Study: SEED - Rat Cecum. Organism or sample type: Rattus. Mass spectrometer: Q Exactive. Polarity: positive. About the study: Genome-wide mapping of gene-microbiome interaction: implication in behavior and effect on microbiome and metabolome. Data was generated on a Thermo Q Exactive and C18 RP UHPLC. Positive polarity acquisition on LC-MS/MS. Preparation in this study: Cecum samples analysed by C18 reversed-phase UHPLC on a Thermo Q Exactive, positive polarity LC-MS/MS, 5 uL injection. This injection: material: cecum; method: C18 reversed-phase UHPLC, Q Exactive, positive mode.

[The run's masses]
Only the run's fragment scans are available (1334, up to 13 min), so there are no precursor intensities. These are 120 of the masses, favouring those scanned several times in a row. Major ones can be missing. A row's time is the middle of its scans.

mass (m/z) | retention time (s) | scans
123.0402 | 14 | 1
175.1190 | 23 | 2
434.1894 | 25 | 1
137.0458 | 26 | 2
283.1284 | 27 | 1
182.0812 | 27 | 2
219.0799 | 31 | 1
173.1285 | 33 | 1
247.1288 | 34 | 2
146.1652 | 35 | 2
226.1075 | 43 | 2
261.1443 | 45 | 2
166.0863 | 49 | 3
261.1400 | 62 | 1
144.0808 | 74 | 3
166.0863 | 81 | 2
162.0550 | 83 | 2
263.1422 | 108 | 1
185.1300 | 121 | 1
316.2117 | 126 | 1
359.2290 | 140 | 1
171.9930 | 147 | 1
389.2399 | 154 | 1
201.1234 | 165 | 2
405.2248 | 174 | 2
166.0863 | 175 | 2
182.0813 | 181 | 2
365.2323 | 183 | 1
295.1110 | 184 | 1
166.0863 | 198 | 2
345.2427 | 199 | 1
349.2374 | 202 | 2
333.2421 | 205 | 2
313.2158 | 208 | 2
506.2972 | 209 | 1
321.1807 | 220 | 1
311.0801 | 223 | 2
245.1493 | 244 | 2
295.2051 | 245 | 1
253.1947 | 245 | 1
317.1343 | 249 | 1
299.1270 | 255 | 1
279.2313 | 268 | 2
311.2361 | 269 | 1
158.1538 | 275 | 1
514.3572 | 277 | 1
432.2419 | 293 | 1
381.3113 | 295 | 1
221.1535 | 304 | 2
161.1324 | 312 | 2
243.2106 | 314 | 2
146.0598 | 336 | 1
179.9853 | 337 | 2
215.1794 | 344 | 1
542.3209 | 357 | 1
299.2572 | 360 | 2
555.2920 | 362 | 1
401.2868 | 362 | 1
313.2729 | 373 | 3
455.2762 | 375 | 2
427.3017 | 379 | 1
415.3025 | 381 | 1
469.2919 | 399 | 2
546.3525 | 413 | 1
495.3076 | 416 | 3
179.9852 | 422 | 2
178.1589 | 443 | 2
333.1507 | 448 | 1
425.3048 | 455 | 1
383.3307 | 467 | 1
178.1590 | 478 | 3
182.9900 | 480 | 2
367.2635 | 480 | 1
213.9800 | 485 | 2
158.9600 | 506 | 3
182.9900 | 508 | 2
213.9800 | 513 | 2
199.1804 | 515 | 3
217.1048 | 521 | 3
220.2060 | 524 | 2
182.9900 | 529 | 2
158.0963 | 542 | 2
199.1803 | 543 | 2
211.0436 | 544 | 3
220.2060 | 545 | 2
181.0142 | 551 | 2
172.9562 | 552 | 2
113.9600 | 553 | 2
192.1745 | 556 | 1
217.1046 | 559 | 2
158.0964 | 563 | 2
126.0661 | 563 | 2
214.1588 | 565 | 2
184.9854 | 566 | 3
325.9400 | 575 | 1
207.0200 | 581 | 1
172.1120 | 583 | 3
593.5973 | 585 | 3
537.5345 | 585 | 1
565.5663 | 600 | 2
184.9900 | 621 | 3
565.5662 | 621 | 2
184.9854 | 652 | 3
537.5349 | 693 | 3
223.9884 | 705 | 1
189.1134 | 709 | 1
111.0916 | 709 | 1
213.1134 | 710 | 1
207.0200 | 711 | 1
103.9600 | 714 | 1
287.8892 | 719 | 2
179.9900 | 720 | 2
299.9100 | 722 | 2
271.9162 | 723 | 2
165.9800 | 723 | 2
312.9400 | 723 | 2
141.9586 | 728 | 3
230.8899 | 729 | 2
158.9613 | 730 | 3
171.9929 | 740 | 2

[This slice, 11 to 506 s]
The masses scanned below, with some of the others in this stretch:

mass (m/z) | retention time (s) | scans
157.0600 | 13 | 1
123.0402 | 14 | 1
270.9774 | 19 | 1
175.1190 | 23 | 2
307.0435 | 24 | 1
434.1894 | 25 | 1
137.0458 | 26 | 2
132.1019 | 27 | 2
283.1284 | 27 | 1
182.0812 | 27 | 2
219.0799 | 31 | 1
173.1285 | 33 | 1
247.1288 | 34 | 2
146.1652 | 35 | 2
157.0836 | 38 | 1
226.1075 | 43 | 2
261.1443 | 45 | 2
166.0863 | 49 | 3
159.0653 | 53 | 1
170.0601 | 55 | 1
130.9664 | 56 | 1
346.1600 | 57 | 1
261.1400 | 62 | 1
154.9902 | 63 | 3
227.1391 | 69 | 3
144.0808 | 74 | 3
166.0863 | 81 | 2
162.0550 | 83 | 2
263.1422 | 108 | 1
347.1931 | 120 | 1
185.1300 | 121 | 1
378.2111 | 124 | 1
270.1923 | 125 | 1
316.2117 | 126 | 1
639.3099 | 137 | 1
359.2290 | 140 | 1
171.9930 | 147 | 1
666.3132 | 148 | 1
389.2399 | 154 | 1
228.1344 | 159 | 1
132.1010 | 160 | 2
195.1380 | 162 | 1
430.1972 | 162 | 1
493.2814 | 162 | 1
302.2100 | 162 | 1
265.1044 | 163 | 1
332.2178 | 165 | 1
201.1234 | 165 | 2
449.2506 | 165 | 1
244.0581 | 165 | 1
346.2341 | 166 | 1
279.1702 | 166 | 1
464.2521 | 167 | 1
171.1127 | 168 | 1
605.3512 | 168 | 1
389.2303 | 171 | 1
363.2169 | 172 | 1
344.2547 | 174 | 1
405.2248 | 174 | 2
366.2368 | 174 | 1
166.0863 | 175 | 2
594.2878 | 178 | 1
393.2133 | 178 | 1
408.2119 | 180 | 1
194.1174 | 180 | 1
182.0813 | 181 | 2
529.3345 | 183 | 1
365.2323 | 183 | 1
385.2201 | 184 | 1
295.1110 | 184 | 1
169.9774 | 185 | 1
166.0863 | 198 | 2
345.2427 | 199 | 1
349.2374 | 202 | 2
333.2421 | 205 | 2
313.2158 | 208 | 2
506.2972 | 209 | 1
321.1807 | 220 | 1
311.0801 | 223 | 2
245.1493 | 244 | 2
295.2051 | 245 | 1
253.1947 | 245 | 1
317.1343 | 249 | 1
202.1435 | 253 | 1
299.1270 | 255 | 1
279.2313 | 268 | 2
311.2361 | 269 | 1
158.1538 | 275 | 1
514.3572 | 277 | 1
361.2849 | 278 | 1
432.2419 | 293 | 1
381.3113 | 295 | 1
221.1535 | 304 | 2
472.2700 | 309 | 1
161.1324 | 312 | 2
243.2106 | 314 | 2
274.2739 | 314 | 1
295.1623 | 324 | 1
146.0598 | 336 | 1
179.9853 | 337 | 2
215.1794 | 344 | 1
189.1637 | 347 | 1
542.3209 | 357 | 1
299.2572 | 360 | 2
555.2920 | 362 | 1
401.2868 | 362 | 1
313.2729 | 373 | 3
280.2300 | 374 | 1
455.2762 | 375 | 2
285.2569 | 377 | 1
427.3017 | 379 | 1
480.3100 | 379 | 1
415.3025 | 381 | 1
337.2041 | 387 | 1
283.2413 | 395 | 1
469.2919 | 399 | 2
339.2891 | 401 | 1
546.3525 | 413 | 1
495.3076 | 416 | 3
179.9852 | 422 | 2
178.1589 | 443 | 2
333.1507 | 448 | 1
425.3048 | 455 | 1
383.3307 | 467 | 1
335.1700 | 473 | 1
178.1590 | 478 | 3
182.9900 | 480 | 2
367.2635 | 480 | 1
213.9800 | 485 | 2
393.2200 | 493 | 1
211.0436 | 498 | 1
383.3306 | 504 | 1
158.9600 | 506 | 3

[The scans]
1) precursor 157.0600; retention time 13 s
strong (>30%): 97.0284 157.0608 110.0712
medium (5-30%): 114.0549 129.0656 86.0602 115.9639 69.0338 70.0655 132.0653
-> C6H9N2O3+; most likely C6H8N2O3 as [M+H]+. No structure assigned. (p = 0.94). Class: Diazines.
Assigned peaks: 69.0338 C4H5O+; 70.0655 C4H8N+; 86.0602 C4H8NO+; 97.0284 C5H5O2+; 114.0549 C5H8NO2+; 129.0656 C5H9N2O2+; 157.0608 precursor
Chance of each structure for C6H8N2O3 [M+H]+: 5-ethyl-1,3-diazinane-2,4,6-trione, CCC1C(=O)NC(=O)NC1=O (0.25); 6-(hydroxymethylidene)-5-methyl-1,3-diazinane-2,4-dione, CC1C(=O)NC(=O)NC1=CO (0.09); 4-methyl-2,6-dioxo-1,3-diazinane-5-carbaldehyde, CC1NC(=O)NC(=O)C1C=O (0.04); not listed (0.62)

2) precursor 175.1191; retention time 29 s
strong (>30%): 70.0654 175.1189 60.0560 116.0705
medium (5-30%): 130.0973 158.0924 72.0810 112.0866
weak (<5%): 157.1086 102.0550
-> [M+H]+, C6H14N4O2, N=C(N)NCCCC(N)C(=O)O, Arginine [level 2]. Compound class: Carboxylic acids and derivatives.
Assigned peaks: 70.0654 C4H8N+; 72.0810 C4H10N+; 112.0866 C5H10N3+; 116.0705 C5H10NO2+ (piece *CCCC(N)C(=O)O); 130.0973 C5H12N3O+; 157.1086 C6H13N4O+; 158.0924 C6H12N3O2+; 175.1189 precursor

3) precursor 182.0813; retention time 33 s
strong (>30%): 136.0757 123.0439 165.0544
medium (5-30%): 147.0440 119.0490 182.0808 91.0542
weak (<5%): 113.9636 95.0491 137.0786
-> C9H11NO3, seen as [M+H]+. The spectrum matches Tyrosine, NC(Cc1ccc(O)cc1)C(=O)O (MSI level 2). Compound class: Organic acids and derivatives > Carboxylic acids and derivatives.
Assigned peaks: 91.0542 C7H7+; 95.0491 C6H7O+; 119.0490 C8H7O+; 123.0439 C7H7O2+; 136.0757 C8H10NO+; 147.0440 C9H7O2+; 165.0544 C9H9O3+; 182.0808 precursor

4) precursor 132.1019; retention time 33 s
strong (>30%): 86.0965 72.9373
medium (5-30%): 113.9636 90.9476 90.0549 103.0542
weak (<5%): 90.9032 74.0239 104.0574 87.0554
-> Ion formula C6H14NO2+; adduct and structure open. (p = 1.00). Class: Carboxylic acids and derivatives. Possibly formed in the source.
Assigned peaks: 86.0965 C5H12N+; 90.0549 C3H8NO2+

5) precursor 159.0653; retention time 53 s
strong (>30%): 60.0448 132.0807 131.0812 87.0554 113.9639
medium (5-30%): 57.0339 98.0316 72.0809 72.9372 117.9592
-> Fragments with one fitting formula: 87.0554 C3H7N2O+, 57.0339 C3H5O+.

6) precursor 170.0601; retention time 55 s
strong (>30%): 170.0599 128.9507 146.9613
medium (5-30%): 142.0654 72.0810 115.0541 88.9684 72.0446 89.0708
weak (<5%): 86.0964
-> Ion formula C11H8NO+; adduct and structure open. Possibly formed in the source. Some main peaks are unassigned, so the spectrum may be mixed.

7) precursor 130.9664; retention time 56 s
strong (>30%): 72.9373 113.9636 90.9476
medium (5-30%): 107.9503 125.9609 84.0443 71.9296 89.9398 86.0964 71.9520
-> Reads as inorganic or metal-containing ion. (p = 0.80)

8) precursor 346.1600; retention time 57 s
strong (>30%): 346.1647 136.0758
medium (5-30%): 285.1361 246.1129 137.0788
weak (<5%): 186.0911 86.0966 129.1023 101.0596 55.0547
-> Fragments with one fitting formula: 136.0758 C8H10NO+, 129.1023 C6H13N2O+, 101.0596 C5H9O2+, 86.0966 C5H12N+, 55.0547 C4H7+.

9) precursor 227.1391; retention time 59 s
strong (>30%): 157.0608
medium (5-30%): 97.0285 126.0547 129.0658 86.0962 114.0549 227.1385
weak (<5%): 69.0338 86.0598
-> [M+H]+ of C11H18N2O3; best candidate, uncertain: pentobarbital, CCCC(C)C1(CC)C(=O)NC(=O)NC1=O. (p = 0.62).
Assigned peaks: 86.0962 C5H12N+; 97.0285 C5H5O2+; 114.0549 C5H8NO2+; 126.0547 C6H8NO2+; 129.0658 C5H9N2O2+; 157.0608 C6H9N2O3+; 227.1385 precursor
Chance of each structure for C11H18N2O3 [M+H]+: pentobarbital, CCCC(C)C1(CC)C(=O)NC(=O)NC1=O (0.62); Amobarbital, CCC1(CCC(C)C)C(=O)N=C(O)NC1=O (0.14); 5-ethyl-5-pentan-3-yl-1,3-diazinane-2,4,6-trione, CCC(CC)C1(CC)C(=O)NC(=O)NC1=O (0.08); not listed (0.16)

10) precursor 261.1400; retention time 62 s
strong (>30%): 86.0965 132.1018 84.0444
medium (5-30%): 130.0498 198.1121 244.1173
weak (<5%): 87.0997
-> Fragments with one fitting formula: 84.0444 C4H6NO+.

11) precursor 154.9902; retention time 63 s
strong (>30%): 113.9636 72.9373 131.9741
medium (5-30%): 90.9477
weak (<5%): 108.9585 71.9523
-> Reads as inorganic or metal-containing ion. (p = 0.80)

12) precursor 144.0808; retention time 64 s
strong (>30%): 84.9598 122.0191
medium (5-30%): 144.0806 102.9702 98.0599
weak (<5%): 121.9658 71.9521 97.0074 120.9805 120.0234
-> Reads as inorganic or metal-containing ion. This scan alone may not settle the call. (p = 0.78)

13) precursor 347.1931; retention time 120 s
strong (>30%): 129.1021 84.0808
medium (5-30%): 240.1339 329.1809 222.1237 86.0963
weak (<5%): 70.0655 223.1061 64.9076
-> [M+H]+ of C14H26N4O6; a weak lead is Glu-Lys-Ala, CC(NC(=O)C(CCCCN)NC(=O)C(N)CCC(=O)O)C(=O)O or something close to it. (p = 0.61).
Assigned peaks: 70.0655 C4H8N+; 84.0808 C5H10N+; 86.0963 C5H12N+; 129.1021 C6H13N2O+; 222.1237 C11H16N3O2+; 240.1339 C11H18N3O3+; 329.1809 C14H25N4O5+

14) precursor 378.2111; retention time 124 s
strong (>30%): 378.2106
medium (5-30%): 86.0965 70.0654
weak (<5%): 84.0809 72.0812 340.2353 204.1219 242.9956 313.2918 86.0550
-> Fragments with one fitting formula: 86.0965 C5H12N+, 84.0809 C5H10N+, 72.0812 C4H10N+, 70.0654 C4H8N+. Formula candidates: C17H32NO8+ 0.23.

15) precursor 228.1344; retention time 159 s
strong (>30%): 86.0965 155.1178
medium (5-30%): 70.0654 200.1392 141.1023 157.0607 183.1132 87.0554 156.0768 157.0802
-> Tentative composition C10H18N3O3+. Another ion of the same compound would help confirm this. (p = 0.85).
Assigned peaks: 70.0654 C4H8N+; 86.0965 C5H12N+; 87.0554 C3H7N2O+; 141.1023 C7H13N2O+; 155.1178 C8H15N2O+; 156.0768 C6H10N3O2+; 157.0607 C6H9N2O3+; 183.1132 C9H15N2O2+; 200.1392 C9H18N3O2+

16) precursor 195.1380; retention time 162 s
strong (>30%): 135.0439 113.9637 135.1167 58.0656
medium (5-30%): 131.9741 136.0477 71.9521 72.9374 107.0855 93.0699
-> C12H19O2+; most likely C12H18O2 as [M+H]+. No structure assigned. Some main peaks are unassigned, so the spectrum may be mixed.

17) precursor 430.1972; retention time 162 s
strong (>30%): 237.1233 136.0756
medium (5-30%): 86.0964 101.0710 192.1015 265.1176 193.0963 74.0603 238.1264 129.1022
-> Likely Thr-Tyr-Phe, CC(O)C(N)C(=O)NC(Cc1ccc(O)cc1)C(=O)NC(Cc1ccccc1)C(=O)O or a close isomer (C22H27N3O6, [M+H]+). (p = 0.74).
Assigned peaks: 74.0603 C3H8NO+; 86.0964 C5H12N+; 101.0710 C4H9N2O+; 129.1022 C6H13N2O+; 136.0756 C8H10NO+; 192.1015 C11H14NO2+; 193.0963 C10H13N2O2+; 237.1233 C12H17N2O3+; 265.1176 C13H17N2O4+

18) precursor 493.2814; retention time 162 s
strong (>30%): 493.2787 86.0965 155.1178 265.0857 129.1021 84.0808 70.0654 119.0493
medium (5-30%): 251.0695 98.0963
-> Tentative composition C28H37N4O4+. (p = 0.50).
Assigned peaks: 70.0654 C4H8N+; 84.0808 C5H10N+; 86.0965 C5H12N+; 98.0963 C6H12N+; 119.0493 C8H7O+; 129.1021 C6H13N2O+; 155.1178 C8H15N2O+; 251.0695 C16H11O3+; 265.0857 C17H13O3+; 493.2787 precursor
Chance of each structure for C28H36N4O4 [M+H]+: O=C1C2c3cc(ccc3OC2c2ccc(O)cc2)C2CC(O)=NCCCN1CCCCNCCCN2 (0.21); not listed (0.79)

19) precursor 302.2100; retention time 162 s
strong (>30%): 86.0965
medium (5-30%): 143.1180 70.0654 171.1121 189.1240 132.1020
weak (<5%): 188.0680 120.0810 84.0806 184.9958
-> Fragments with one fitting formula: 132.1020 C6H14NO2+, 86.0965 C5H12N+, 70.0654 C4H8N+. Formula candidates: C19H28NO2+ 0.21.

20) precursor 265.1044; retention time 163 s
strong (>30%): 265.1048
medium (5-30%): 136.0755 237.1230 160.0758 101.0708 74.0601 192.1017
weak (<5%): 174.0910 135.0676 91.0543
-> Tentative composition C12H18NaO5+. Another ion of the same compound would help confirm this.

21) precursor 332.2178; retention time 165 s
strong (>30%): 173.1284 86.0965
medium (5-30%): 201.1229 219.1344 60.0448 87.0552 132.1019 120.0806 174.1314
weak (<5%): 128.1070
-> C15H30N3O5+; most likely C15H29N3O5 as [M+H]+. No structure assigned. (p = 0.98). Class: Carboxylic acids and derivatives.
Assigned peaks: 60.0448 C2H6NO+; 86.0965 C5H12N+; 87.0552 C3H7N2O+; 120.0806 C8H10N+; 132.1019 C6H14NO2+; 173.1284 C8H17N2O2+; 201.1229 C9H17N2O3+; 219.1344 C9H19N2O4+
Chance of each structure for C15H29N3O5 [M+H]+: Ser-Ile-Ile, CCC(C)C(NC(=O)C(NC(=O)C(N)CO)C(C)CC)C(=O)O (0.16); Ser-Ile-Leu, CCC(C)C(NC(=O)C(N)CO)C(=O)NC(CC(C)C)C(=O)O (0.10); Ser-Leu-Leu, CC(C)CC(NC(=O)C(CC(C)C)NC(=O)C(N)CO)C(=O)O (0.04); Ser-Leu-Ile, CCC(C)C(NC(=O)C(CC(C)C)NC(=O)C(N)CO)C(=O)O (0.04); not listed (0.66)

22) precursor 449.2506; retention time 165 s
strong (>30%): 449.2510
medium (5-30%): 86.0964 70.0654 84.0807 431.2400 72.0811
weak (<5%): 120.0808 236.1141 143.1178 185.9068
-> Mass differences fit H2O to 431.2400. Fragments with one fitting formula: 143.1178 C7H15N2O+, 120.0808 C8H10N+, 86.0964 C5H12N+, 84.0807 C5H10N+, 72.0811 C4H10N+, 70.0654 C4H8N+. Formula candidates: C21H33N6O5+ 0.39.

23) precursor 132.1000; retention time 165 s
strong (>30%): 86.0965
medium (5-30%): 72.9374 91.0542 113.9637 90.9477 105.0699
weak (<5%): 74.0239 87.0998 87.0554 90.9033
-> C6H14NO2+; most likely C6H13NO2 as [M+H]+. No structure assigned. (p = 0.88). Class: Carboxylic acids and derivatives.
Assigned peaks: 74.0239 C2H4NO2+; 86.0965 C5H12N+
Chance of each structure for C6H13NO2 [M+H]+: Leucine, CC(C)CC(N)C(=O)O (0.16); Isoleucine, CCC(C)C(N)C(=O)O (0.06); not listed (0.78)

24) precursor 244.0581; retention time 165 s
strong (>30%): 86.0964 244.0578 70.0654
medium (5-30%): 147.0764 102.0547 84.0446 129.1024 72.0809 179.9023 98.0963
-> Ion formula C11H11NNaO4+; adduct and structure open. Another ion of the same compound would help confirm this.

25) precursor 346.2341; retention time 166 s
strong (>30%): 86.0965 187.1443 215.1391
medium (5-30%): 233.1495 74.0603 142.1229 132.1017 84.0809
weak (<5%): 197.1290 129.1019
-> C16H32N3O5+; most likely C16H31N3O5 as [M+H]+. No structure assigned. (p = 0.97). Class: Polypeptides.
Assigned peaks: 74.0603 C3H8NO+; 84.0809 C5H10N+; 86.0965 C5H12N+; 132.1017 C6H14NO2+; 142.1229 C8H16NO+; 187.1443 C9H19N2O2+; 197.1290 C10H17N2O2+; 215.1391 C10H19N2O3+; 233.1495 C10H21N2O4+
Chance of each structure for C16H31N3O5 [M+H]+: Thr-Ile-Ile, CCC(C)C(NC(=O)C(NC(=O)C(N)C(C)O)C(C)CC)C(=O)O (0.13); Thr-Ile-Leu, CCC(C)C(NC(=O)C(N)C(C)O)C(=O)NC(CC(C)C)C(=O)O (0.07); Thr-Leu-Ile, CCC(C)C(NC(=O)C(CC(C)C)NC(=O)C(N)C(C)O)C(=O)O (0.05); not listed (0.75)

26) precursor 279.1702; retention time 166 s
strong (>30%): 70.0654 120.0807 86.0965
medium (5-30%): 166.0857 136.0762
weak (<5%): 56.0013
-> Likely H-Leu-Phe-OH, CC(C)CC(N)C(=O)NC(Cc1ccccc1)C(=O)O or a close isomer (C15H22N2O3, [M+H]+). (p = 0.71). Class: Carboxylic acids and derivatives.
Assigned peaks: 70.0654 C4H8N+; 86.0965 C5H12N+; 120.0807 C8H10N+; 136.0762 C8H10NO+; 166.0857 C9H12NO2+
Chance of each structure for C15H22N2O3 [M+H]+: H-Leu-Phe-OH, CC(C)CC(N)C(=O)NC(Cc1ccccc1)C(=O)O (0.50); H-Ile-Phe, CCC(C)C(N)C(=O)NC(Cc1ccccc1)C(=O)O (0.06); not listed (0.44)

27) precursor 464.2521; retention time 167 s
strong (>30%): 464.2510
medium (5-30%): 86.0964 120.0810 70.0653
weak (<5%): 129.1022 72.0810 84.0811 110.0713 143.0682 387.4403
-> C25H35N3NaO4+; most likely C25H35N3O4 as [M+Na]+. No structure assigned. Another ion of the same compound would help confirm this. (p = 0.81).
Assigned peaks: 70.0653 C4H8N+; 72.0810 C4H10N+; 84.0811 C5H10N+; 86.0964 C5H12N+; 110.0713 C5H8N3+; 120.0810 C8H10N+; 129.1022 C6H13N2O+; 143.0682 C5H12NaO3+; 464.2510 precursor

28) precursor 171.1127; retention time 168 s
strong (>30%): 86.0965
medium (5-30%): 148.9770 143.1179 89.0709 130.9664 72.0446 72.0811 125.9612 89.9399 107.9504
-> C8H15N2O2+; most likely C8H14N2O2 as [M+H]+. No structure assigned. (p = 0.72).
Assigned peaks: 72.0446 C3H6NO+; 72.0811 C4H10N+; 86.0965 C5H12N+; 89.0709 C3H9N2O+; 143.1179 C7H15N2O+
Chance of each structure for C8H14N2O2 [M+H]+: 2-methyl-5-propan-2-yl-2,5-dihydropyrazine-3,6-diol, CC1N=C(O)C(C(C)C)N=C1O (0.10); 3-(2-methylpropyl)piperazine-2,5-dione, CC(C)CC1NC(=O)CNC1=O (0.04); not listed (0.86)

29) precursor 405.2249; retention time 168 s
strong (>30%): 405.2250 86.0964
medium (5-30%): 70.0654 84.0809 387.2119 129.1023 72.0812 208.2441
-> Fragments with one fitting formula: 129.1023 C6H13N2O+, 86.0964 C5H12N+, 84.0809 C5H10N+, 72.0812 C4H10N+, 70.0654 C4H8N+.

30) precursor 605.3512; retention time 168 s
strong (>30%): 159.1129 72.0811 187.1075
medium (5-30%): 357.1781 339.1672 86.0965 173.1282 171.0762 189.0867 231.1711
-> C26H49N6O10+; most likely C26H48N6O10 as [M+H]+. No structure assigned. (p = 0.77).
Assigned peaks: 72.0811 C4H10N+; 86.0965 C5H12N+; 159.1129 C7H15N2O2+; 171.0762 C7H11N2O3+; 173.1282 C8H17N2O2+; 187.1075 C8H15N2O3+; 189.0867 C7H13N2O4+; 231.1711 C11H23N2O3+; 339.1672 C15H23N4O5+

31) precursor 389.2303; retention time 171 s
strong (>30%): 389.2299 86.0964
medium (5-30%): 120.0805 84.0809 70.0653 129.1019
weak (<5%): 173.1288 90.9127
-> Fragments with one fitting formula: 173.1288 C8H17N2O2+, 129.1019 C6H13N2O+, 120.0805 C8H10N+, 86.0964 C5H12N+, 84.0809 C5H10N+, 70.0653 C4H8N+.

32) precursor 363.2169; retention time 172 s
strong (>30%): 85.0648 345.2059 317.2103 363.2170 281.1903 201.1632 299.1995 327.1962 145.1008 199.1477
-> Mass differences fit H2O to 345.2059, 2 H2O to 327.1962. Fragments with one fitting formula: 145.1008 C11H13+, 85.0648 C5H9O+.

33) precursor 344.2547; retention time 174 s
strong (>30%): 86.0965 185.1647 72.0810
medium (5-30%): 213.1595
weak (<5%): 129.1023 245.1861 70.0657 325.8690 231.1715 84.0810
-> C17H34N3O4+; most likely C17H33N3O4 as [M+H]+. No structure assigned. (p = 0.99). Class: Polypeptides.
Assigned peaks: 72.0810 C4H10N+; 86.0965 C5H12N+; 129.1023 C6H13N2O+; 185.1647 C10H21N2O+; 213.1595 C11H21N2O2+; 245.1861 C12H25N2O3+
Chance of each structure for C17H33N3O4 [M+H]+: Val-Ile-Ile, CCC(C)C(NC(=O)C(NC(=O)C(N)C(C)C)C(C)CC)C(=O)O (0.06); Val-Ile-Leu, CCC(C)C(NC(=O)C(N)C(C)C)C(=O)NC(CC(C)C)C(=O)O (0.04); Val-Leu-Ile, CCC(C)C(NC(=O)C(CC(C)C)NC(=O)C(N)C(C)C)C(=O)O (0.03); not listed (0.87)

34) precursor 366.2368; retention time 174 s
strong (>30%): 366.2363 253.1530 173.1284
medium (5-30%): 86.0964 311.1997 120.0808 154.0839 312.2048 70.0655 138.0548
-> Comes out with scan 33, and the two masses fit one molecule, C17H33N3O4, as [M+H]+ there and [M+Na]+ here. So this ion is probably C17H33N3NaO4+.
Assigned peaks: 70.0655 C4H8N+; 86.0964 C5H12N+; 120.0808 C8H10N+; 138.0548 C7H8NO2+; 154.0839 C6H13NNaO2+; 173.1284 C8H17N2O2+; 253.1530 C11H22N2NaO3+; 366.2363 precursor

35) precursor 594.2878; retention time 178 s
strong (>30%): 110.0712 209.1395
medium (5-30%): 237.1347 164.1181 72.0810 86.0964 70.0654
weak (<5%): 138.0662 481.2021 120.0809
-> Tentative composition C26H40N7O9+. (p = 0.75).
Assigned peaks: 70.0654 C4H8N+; 72.0810 C4H10N+; 86.0964 C5H12N+; 110.0712 C5H8N3+; 138.0662 C6H8N3O+; 164.1181 C9H14N3+; 209.1395 C10H17N4O+; 237.1347 C11H17N4O2+; 481.2021 C20H29N6O8+

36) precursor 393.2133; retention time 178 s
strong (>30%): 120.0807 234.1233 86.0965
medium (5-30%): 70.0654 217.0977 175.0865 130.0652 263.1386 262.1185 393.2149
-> [M+H]+ of C19H28N4O5; a weak lead is Asn-Phe-Leu, CC(C)CC(NC(=O)C(Cc1ccccc1)NC(=O)C(N)CC(N)=O)C(=O)O or something close to it. (p = 0.52). Class: Polypeptides.
Assigned peaks: 70.0654 C4H8N+; 86.0965 C5H12N+; 120.0807 C8H10N+; 130.0652 C9H8N+; 175.0865 C10H11N2O+; 217.0977 C12H13N2O2+; 234.1233 C12H16N3O2+; 262.1185 C13H16N3O3+; 263.1386 C14H19N2O3+; 393.2149 precursor
Chance of each structure for C19H28N4O5 [M+H]+: Asn-Phe-Leu, CC(C)CC(NC(=O)C(Cc1ccccc1)NC(=O)C(N)CC(N)=O)C(=O)O (0.32); Asn-Phe-Ile, CCC(C)C(NC(=O)C(Cc1ccccc1)NC(=O)C(N)CC(N)=O)C(=O)O (0.09); not listed (0.59)

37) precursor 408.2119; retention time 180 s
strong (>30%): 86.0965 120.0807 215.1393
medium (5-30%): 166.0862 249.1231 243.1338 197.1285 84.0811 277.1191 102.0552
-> [M+H]+ of C20H29N3O6; a weak lead is Ile-Glu-Phe, CCC(C)C(N)C(=O)NC(CCC(=O)O)C(=O)NC(Cc1ccccc1)C(=O)O or something close to it. (p = 0.52).
Assigned peaks: 84.0811 C5H10N+; 86.0965 C5H12N+; 102.0552 C4H8NO2+; 120.0807 C8H10N+; 166.0862 C9H12NO2+; 197.1285 C10H17N2O2+; 215.1393 C10H19N2O3+; 243.1338 C11H19N2O4+; 249.1231 C13H17N2O3+; 277.1191 C14H17N2O4+
Chance of each structure for C20H29N3O6 [M+H]+: Ile-Glu-Phe, CCC(C)C(N)C(=O)NC(CCC(=O)O)C(=O)NC(Cc1ccccc1)C(=O)O (0.34); Leu-Glu-Phe, CC(C)CC(N)C(=O)NC(CCC(=O)O)C(=O)NC(Cc1ccccc1)C(=O)O (0.09); Glu-Ile-Phe, CCC(C)C(NC(=O)C(N)CCC(=O)O)C(=O)NC(Cc1ccccc1)C(=O)O (0.04); not listed (0.53)

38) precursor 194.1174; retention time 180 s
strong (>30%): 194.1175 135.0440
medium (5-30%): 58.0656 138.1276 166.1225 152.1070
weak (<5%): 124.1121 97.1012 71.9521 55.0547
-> [M]+ of C11H16NO2; best candidate, uncertain: (4-carboxyphenyl)methyl-trimethylazanium, C[N+](C)(C)Cc1ccc(C(=O)O)cc1. (p = 0.54).
Assigned peaks: 55.0547 C4H7+; 58.0656 C3H8N+; 97.1012 C7H13+; 124.1121 C8H14N+; 135.0440 C8H7O2+; 138.1276 C9H16N+; 152.1070 C9H14NO+; 166.1225 C10H16NO+; 194.1175 precursor
Chance of each structure for C11H16NO2 [M]+: (4-carboxyphenyl)methyl-trimethylazanium, C[N+](C)(C)Cc1ccc(C(=O)O)cc1 (0.54); (3-carboxyphenyl)methyl-trimethylazanium, C[N+](C)(C)Cc1cccc(C(=O)O)c1 (0.06); not listed (0.40)

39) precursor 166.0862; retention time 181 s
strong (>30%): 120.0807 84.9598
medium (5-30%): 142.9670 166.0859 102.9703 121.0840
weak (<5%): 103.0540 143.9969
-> [M+H]+ of C9H11NO2; best candidate, uncertain: Phenylalanine, NC(Cc1ccccc1)C(=O)O. (p = 0.53).
Assigned peaks: 120.0807 C8H10N+; 166.0859 precursor
Chance of each structure for C9H11NO2 [M+H]+: Phenylalanine, NC(Cc1ccccc1)C(=O)O (0.53); not listed (0.47)

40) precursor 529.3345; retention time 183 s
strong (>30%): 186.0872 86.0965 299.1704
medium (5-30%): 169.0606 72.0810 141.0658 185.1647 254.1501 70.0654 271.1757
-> Tentative composition C24H45N6O7+. (p = 0.53).
Assigned peaks: 70.0654 C4H8N+; 72.0810 C4H10N+; 86.0965 C5H12N+; 141.0658 C6H9N2O2+; 169.0606 C7H9N2O3+; 185.1647 C10H21N2O+; 186.0872 C7H12N3O3+; 254.1501 C12H20N3O3+; 271.1757 C12H23N4O3+; 299.1704 C13H23N4O4+

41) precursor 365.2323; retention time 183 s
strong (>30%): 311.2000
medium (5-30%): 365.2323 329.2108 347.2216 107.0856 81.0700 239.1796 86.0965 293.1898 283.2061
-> Mass differences fit H2O to 347.2216, 2 H2O to 329.2108, 3 H2O to 311.2000. Fragments with one fitting formula: 107.0856 C8H11+, 86.0965 C5H12N+, 81.0700 C6H9+.

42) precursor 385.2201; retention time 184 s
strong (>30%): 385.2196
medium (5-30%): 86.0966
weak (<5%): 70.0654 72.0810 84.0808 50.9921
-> Fragments with one fitting formula: 86.0966 C5H12N+, 84.0808 C5H10N+, 72.0810 C4H10N+, 70.0654 C4H8N+.

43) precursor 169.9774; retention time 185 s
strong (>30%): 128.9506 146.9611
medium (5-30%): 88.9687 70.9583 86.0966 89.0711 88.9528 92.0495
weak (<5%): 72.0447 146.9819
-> Reads as inorganic or metal-containing ion. (p = 0.80)

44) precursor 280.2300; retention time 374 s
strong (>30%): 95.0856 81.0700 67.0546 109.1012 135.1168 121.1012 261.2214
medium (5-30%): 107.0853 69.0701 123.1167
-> Fragments with one fitting formula: 69.0701 C5H9+, 67.0546 C5H7+.

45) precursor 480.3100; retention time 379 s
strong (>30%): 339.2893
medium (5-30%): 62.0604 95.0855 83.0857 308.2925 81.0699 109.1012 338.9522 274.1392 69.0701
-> LPE 18:1, C23H46NO7P, [M+H]+; lysophosphatidylethanolamine by its class-specific fragments. The chain is known only by its carbons and double bonds.
Assigned peaks: 62.0604 C2H8NO+; 69.0701 C5H9+; 81.0699 C6H9+; 83.0857 C6H11+; 95.0855 C7H11+; 109.1012 C8H13+; 339.2893 C21H39O3+

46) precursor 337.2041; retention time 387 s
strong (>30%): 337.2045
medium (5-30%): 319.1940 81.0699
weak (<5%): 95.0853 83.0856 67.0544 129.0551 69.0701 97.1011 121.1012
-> Mass differences fit H2O to 319.1940. Formula candidates: C19H30ClN2O+ 0.58; C16H33O5S+ 0.32. The first would be C19H29ClN2O as [M+H]+. Under C19H30ClN2O+: fragment formulas: 319.1940 C19H28ClN2+, 121.1012 C9H13+, 97.1011 C7H13+, 95.0853 C7H11+, 83.0856 C6H11+, 81.0699 C6H9+, 69.0701 C5H9+, 67.0544 C5H7+.

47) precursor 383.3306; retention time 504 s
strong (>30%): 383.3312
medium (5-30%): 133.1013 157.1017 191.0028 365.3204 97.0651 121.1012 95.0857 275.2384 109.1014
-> Tentative composition C27H43O+. (p = 0.90).
Assigned peaks: 95.0857 C7H11+; 97.0651 C6H9O+; 109.1014 C8H13+; 121.1012 C9H13+; 133.1013 C10H13+; 157.1017 C12H13+; 365.3204 C27H41+; 383.3312 precursor
Chance of each structure: 24-Dehydroprevitamin D3, CC(C)=CCCC(C)C1CCC2C(C=CC3=C(C)CCC(O)C3)=CCCC21C as [M+H]+ (0.13); alfacalcidol, C=C1C(=CC=C2CCCC3(C)C2CCC3C(C)CCCC(C)C)CC(O)CC1O as [M+H-H2O]+ (0.07); 20,22-dihydroxycholesterol, CC(C)CCC(O)C(C)(O)C1CCC2C3CC=C4CC(O)CCC4(C)C3CCC21C as [M+H-2H2O]+ (0.04); not listed (0.76)

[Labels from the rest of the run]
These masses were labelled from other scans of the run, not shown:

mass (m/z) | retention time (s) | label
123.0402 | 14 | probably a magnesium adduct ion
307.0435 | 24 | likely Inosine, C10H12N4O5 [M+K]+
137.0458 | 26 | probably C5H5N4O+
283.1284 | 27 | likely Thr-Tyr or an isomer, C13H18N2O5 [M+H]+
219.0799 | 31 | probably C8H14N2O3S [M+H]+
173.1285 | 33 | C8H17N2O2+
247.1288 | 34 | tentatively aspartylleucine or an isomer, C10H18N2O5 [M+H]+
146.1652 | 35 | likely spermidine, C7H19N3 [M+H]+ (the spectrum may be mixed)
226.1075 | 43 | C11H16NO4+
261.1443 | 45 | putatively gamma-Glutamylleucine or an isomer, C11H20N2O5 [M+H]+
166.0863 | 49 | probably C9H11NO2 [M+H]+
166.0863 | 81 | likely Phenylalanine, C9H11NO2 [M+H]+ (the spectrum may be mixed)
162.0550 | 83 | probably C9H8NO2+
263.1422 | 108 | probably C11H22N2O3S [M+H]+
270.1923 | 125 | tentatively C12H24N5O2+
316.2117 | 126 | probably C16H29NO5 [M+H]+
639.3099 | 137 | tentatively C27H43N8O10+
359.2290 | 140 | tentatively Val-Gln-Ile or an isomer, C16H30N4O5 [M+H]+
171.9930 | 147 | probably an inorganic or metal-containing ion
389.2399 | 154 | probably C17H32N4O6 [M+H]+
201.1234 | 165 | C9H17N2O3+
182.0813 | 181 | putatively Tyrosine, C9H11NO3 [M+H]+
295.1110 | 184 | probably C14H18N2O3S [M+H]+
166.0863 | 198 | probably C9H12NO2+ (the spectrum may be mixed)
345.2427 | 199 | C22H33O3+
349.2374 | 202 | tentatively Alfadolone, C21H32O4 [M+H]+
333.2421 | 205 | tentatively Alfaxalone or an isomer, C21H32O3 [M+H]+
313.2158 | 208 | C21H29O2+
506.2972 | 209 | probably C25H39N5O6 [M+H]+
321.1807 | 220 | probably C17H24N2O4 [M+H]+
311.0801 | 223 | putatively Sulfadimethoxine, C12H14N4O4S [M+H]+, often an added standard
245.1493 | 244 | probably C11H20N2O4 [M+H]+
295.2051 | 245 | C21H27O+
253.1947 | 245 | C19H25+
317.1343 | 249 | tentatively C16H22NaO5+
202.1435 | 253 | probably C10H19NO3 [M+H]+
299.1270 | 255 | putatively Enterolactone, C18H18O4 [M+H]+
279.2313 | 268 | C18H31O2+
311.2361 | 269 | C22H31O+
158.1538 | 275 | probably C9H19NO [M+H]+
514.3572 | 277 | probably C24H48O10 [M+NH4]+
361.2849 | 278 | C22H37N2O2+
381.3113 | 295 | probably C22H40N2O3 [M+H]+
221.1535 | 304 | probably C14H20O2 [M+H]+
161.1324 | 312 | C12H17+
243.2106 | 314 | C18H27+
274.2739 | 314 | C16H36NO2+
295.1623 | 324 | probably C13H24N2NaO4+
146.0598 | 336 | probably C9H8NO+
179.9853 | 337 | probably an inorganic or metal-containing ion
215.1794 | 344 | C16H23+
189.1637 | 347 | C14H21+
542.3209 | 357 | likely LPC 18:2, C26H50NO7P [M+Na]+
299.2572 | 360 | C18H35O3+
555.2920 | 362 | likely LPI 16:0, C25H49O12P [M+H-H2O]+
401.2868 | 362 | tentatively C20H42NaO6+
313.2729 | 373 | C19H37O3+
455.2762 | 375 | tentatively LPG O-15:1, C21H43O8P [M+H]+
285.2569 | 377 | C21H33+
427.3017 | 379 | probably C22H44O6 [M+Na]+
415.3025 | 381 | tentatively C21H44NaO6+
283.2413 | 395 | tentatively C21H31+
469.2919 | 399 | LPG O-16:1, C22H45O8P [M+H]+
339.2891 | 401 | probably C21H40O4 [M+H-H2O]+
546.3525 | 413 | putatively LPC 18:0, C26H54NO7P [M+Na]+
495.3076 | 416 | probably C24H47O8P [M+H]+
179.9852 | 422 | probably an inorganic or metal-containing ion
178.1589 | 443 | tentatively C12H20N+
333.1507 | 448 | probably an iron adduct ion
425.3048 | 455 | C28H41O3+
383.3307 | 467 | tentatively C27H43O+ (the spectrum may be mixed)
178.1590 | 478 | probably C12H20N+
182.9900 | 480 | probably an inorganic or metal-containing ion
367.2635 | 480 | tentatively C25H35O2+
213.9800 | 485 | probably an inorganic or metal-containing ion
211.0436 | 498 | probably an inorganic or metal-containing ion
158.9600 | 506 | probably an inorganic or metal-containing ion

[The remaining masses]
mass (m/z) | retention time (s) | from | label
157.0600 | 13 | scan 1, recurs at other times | probably C6H8N2O3 [M+H]+ (perhaps background, or a peak's tail)
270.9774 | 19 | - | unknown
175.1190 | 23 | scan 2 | putatively Arginine, C6H14N4O2 [M+H]+
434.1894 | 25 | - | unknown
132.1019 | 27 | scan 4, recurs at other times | C6H14NO2+ (perhaps background, or a peak's tail)
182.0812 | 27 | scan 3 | putatively Tyrosine, C9H11NO3 [M+H]+
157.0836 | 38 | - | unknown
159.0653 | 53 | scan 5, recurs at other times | unknown (perhaps background, or a peak's tail)
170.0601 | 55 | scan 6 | probably C11H8NO+ (the spectrum may be mixed)
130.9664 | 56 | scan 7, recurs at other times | probably an inorganic or metal-containing ion (perhaps background, or a peak's tail)
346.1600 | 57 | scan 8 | unknown
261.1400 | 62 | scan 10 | unknown
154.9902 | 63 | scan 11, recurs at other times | probably an inorganic or metal-containing ion (perhaps background, or a peak's tail)
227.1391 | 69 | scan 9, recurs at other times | tentatively pentobarbital, C11H18N2O3 [M+H]+ (perhaps background, or a peak's tail)
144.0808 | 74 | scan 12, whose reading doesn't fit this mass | unknown
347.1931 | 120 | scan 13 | tentatively Glu-Lys-Ala or an isomer, C14H26N4O6 [M+H]+
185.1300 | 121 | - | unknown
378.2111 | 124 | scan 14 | unknown
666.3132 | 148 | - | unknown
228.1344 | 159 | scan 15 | tentatively C10H18N3O3+
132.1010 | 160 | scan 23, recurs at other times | probably C6H13NO2 [M+H]+ (perhaps background, or a peak's tail)
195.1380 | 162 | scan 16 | probably C12H18O2 [M+H]+ (the spectrum may be mixed)
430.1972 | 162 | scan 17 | likely Thr-Tyr-Phe or an isomer, C22H27N3O6 [M+H]+
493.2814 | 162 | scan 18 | tentatively C28H37N4O4+
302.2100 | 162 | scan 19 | unknown
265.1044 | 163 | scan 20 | tentatively C12H18NaO5+
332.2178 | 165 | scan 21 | probably C15H29N3O5 [M+H]+
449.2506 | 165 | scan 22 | unknown
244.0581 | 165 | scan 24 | probably C11H11NNaO4+
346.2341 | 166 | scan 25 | probably C16H31N3O5 [M+H]+
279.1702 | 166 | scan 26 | likely H-Leu-Phe-OH or an isomer, C15H22N2O3 [M+H]+
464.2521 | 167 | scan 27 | probably C25H35N3O4 [M+Na]+
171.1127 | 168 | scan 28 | probably C8H14N2O2 [M+H]+
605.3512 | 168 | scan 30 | probably C26H48N6O10 [M+H]+
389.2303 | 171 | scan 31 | unknown
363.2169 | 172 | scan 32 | unknown
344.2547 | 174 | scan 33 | probably C17H33N3O4 [M+H]+
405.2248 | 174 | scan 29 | unknown
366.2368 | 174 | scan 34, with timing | probably [M+Na]+ of the molecule that gives 344.2547 (C17H33N3O4)
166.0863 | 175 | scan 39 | tentatively Phenylalanine, C9H11NO2 [M+H]+
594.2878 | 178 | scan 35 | tentatively C26H40N7O9+
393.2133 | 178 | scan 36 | tentatively Asn-Phe-Leu or an isomer, C19H28N4O5 [M+H]+
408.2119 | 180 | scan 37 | tentatively Ile-Glu-Phe or an isomer, C20H29N3O6 [M+H]+
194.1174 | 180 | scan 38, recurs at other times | tentatively (4-carboxyphenyl)methyl-trimethylazanium, C11H16NO2 [M]+, usually a lab contaminant (perhaps background, or a peak's tail)
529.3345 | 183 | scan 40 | tentatively C24H45N6O7+
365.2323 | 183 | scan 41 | unknown
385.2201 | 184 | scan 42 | unknown
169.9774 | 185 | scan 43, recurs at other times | probably an inorganic or metal-containing ion (perhaps background, or a peak's tail)
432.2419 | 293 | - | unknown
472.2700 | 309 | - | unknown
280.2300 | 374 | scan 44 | unknown
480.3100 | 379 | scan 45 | LPE 18:1, C23H46NO7P [M+H]+
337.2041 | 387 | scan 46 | unknown
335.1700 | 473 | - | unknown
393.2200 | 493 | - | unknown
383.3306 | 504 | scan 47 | tentatively C27H43O+

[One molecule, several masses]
- At 174 s, 2 masses probably come from one molecule, C17H33N3O4: 344.2547 [M+H]+ and 366.2368 [M+Na]+.